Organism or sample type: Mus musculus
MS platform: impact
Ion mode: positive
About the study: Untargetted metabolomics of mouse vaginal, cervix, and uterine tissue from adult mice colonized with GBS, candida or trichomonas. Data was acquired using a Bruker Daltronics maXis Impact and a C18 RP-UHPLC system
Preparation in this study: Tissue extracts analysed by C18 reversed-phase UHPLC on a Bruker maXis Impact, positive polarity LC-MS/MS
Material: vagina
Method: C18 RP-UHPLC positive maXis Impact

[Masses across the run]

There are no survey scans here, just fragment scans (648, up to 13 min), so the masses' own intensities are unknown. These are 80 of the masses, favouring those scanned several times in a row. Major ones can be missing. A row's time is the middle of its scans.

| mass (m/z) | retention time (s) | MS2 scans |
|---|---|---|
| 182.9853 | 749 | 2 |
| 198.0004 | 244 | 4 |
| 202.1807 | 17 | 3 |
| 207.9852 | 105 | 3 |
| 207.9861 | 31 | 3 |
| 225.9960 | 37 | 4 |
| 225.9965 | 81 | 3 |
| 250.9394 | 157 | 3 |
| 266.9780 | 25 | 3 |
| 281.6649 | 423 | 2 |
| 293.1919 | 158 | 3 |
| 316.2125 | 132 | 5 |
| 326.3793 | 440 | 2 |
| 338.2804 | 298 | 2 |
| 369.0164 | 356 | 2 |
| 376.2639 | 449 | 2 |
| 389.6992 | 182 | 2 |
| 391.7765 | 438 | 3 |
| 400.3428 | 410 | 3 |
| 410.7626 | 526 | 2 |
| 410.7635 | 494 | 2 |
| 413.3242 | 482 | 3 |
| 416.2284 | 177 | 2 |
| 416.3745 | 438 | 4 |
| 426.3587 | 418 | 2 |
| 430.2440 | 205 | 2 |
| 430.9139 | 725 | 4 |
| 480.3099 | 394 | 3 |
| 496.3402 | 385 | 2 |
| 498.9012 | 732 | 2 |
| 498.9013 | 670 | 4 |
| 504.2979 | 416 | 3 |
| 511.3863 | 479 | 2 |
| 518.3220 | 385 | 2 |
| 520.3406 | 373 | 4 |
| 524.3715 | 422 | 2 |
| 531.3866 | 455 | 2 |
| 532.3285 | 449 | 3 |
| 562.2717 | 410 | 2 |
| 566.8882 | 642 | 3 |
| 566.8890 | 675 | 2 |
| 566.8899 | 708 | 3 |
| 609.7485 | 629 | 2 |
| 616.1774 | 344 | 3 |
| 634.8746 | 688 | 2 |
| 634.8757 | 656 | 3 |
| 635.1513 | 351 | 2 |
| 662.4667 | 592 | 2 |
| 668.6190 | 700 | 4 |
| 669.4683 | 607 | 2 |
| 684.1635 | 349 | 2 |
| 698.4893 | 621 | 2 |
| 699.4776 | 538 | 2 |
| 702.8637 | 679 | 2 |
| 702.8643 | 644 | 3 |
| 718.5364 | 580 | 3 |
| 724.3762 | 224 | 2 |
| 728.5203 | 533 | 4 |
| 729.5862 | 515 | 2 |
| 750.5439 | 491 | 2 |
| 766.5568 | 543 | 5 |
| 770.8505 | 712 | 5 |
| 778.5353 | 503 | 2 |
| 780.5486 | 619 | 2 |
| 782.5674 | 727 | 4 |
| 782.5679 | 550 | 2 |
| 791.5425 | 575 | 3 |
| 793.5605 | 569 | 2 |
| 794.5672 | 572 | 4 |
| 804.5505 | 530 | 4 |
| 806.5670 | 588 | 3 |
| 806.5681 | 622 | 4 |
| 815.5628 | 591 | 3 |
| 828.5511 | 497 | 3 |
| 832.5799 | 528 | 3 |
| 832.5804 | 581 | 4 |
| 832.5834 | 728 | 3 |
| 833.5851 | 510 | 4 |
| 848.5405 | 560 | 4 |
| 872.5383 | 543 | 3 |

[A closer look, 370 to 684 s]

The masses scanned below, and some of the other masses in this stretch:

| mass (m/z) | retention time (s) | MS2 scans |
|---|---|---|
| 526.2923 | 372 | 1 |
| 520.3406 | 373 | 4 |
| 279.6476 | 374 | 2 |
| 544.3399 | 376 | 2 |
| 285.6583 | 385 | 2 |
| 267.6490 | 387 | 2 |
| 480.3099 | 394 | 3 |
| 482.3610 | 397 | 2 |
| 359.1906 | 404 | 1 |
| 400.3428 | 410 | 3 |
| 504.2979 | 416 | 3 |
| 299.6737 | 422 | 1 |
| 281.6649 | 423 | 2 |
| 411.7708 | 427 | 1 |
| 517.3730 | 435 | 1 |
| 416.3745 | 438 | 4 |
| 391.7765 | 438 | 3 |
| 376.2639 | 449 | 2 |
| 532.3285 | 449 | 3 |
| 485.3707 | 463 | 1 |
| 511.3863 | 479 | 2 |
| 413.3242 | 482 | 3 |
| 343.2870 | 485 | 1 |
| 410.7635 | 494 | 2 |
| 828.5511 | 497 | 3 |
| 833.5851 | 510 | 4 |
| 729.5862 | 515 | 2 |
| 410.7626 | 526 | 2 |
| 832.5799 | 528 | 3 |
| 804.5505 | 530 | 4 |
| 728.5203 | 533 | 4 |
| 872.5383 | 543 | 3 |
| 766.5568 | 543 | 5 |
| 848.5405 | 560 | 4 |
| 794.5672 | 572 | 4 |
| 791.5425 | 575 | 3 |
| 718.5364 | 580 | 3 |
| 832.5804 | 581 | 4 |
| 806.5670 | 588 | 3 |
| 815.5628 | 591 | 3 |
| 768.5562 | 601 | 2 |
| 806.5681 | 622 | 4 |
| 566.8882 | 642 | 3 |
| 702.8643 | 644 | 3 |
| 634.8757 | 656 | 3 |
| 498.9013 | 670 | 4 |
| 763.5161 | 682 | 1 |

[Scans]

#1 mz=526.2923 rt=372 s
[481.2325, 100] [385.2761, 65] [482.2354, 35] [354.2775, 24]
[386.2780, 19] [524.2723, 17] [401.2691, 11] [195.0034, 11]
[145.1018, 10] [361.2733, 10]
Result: Ion formula C27H45NO7P+; adduct and structure open. A better scan would help confirm this.
Peak formulas, by exact mass:
- 145.1018 C11H13+
- 361.2733 C23H37O3+ loss of C4H8NO4P
- 385.2761 C25H37O3+ loss of C2H8NO4P
- 481.2325 C25H38O7P+ loss of C2H7N

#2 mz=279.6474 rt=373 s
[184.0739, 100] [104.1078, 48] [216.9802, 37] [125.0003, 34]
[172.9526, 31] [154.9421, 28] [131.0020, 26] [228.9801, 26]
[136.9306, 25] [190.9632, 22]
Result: No confident match or formula.

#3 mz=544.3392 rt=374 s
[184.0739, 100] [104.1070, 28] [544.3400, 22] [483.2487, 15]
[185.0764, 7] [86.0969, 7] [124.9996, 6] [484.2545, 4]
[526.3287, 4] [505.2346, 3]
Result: Likely the lipid LPC 20:4 (C28H50NO7P, [M+H]+).
Peak formulas, by exact mass:
- 86.0969 C5H12N+
- 104.1070 C5H14NO+
- 124.9996 C2H6O4P+
- 184.0739 C5H15NO4P+
- 544.3400 C28H51NO7P+ precursor

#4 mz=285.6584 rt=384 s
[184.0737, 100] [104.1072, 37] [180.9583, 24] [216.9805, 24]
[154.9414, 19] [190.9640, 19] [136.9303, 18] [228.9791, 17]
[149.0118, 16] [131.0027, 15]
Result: Likely inorganic or metal-containing ion. A better scan would help confirm this.

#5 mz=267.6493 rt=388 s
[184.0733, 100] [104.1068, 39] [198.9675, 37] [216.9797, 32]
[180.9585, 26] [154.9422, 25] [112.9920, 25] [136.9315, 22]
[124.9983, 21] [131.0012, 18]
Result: No confident match or formula.

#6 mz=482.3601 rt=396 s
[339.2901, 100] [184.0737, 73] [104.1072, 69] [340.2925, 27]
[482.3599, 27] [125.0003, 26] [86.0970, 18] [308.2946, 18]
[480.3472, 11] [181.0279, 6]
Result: Likely the lipid LPC O-16:0 (C24H52NO6P, [M+H]+).
Peak formulas, by exact mass:
- 86.0970 C5H12N+
- 104.1072 C5H14NO+
- 125.0003 C2H6O4P+
- 184.0737 C5H15NO4P+
- 339.2901 C21H39O3+
- 482.3599 C24H53NO6P+ precursor

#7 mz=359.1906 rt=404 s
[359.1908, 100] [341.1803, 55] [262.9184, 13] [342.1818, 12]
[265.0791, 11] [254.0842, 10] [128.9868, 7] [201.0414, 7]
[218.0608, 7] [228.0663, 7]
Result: Losses from the precursor: H2O to 341.1803. Tentative formulas, best first: C19H24FN4O2+, score 0.22.

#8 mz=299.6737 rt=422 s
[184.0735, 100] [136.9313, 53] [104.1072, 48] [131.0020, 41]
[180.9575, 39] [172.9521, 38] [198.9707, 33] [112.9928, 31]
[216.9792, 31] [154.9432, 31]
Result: Unknown.

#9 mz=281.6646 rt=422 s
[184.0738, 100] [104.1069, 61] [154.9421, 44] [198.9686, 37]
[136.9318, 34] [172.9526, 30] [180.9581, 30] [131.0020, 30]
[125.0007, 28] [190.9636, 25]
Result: Likely inorganic or metal-containing ion. A better scan would help confirm this.

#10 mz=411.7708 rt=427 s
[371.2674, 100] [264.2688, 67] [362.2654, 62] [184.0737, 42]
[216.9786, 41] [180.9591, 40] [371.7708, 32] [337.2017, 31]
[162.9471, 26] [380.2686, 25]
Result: Not annotated.

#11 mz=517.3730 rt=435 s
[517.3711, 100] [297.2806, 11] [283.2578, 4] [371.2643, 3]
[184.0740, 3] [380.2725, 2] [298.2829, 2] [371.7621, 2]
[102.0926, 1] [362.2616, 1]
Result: Tentative composition C26H54NaO8+. Another ion of the same compound would help confirm this.

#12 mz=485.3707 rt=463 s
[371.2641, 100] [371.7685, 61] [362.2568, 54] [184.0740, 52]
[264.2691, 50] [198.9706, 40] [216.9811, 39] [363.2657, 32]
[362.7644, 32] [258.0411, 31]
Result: No annotation.

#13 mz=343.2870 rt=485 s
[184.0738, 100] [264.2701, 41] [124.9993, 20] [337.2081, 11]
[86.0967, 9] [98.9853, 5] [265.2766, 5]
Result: By mass alone: 86.0967 C5H12N+. Tentative formulas, best first: C21H35N4+, score 0.14.

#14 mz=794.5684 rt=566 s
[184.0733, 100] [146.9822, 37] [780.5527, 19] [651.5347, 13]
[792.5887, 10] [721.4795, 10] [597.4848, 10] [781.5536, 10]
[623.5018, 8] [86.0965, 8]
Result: Likely formula C45H80NO8P ([M+H]+, ion C45H81NO8P+).
Peak formulas, by exact mass:
- 86.0965 C5H12N+
- 184.0733 C5H15NO4P+
- 721.4795 C41H70O8P+ loss of C4H11N
- 780.5527 C44H79NO8P+ loss of CH2

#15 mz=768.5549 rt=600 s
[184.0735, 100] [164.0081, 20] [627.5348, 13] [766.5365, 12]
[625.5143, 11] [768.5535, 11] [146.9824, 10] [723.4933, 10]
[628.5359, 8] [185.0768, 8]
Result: Tentative composition C43H79NO8P+. Likely class: Glycerophospholipids.
Peak formulas, by exact mass:
- 184.0735 C5H15NO4P+
- 627.5348 C41H71O4+ loss of C2H8NO4P
- 723.4933 C41H72O8P+ loss of C2H7N
- 768.5535 C43H79NO8P+ precursor

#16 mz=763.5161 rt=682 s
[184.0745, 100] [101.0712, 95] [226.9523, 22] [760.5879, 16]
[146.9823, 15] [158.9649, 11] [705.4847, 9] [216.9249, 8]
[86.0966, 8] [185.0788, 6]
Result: By mass alone: 101.0712 C4H9N2O+, 86.0966 C5H12N+.

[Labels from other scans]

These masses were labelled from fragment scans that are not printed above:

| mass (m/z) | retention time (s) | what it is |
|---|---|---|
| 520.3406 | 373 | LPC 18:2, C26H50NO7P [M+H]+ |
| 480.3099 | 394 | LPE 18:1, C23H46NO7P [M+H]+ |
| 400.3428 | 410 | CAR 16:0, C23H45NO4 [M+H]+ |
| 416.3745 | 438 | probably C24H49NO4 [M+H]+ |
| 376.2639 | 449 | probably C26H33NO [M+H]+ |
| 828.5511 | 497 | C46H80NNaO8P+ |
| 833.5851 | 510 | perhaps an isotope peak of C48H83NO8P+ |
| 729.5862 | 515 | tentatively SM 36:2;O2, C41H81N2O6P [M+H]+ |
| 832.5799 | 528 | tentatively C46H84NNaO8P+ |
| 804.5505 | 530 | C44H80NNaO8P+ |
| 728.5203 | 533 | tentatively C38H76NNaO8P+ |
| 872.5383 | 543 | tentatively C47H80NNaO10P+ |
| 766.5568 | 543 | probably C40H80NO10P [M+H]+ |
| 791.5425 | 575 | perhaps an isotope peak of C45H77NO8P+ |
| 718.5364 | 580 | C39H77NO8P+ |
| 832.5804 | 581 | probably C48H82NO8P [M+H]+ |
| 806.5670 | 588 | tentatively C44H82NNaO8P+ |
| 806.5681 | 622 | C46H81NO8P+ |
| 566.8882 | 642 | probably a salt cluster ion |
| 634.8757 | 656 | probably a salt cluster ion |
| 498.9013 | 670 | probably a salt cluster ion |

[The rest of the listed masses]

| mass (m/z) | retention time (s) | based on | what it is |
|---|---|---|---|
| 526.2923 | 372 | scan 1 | probably C27H45NO7P+ |
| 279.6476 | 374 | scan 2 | unlabelled |
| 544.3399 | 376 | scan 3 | likely LPC 20:4, C28H50NO7P [M+H]+ |
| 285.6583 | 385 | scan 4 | probably an inorganic or metal-containing ion |
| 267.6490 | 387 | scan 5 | unlabelled |
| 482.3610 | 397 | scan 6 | likely LPC O-16:0, C24H52NO6P [M+H]+ |
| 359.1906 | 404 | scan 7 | unlabelled |
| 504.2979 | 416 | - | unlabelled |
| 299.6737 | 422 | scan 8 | unlabelled |
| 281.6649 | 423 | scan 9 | probably an inorganic or metal-containing ion |
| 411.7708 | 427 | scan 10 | unlabelled |
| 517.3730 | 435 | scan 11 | tentatively C26H54NaO8+ |
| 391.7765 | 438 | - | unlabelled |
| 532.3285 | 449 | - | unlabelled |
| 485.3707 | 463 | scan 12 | unlabelled |
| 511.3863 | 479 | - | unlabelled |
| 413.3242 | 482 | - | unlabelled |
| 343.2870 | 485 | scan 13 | unlabelled |
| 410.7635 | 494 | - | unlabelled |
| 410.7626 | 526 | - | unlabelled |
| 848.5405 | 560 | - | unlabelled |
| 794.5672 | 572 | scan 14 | probably C45H80NO8P [M+H]+ |
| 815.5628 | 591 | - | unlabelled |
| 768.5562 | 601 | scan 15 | tentatively C43H79NO8P+ |
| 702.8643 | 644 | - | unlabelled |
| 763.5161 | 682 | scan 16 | unlabelled |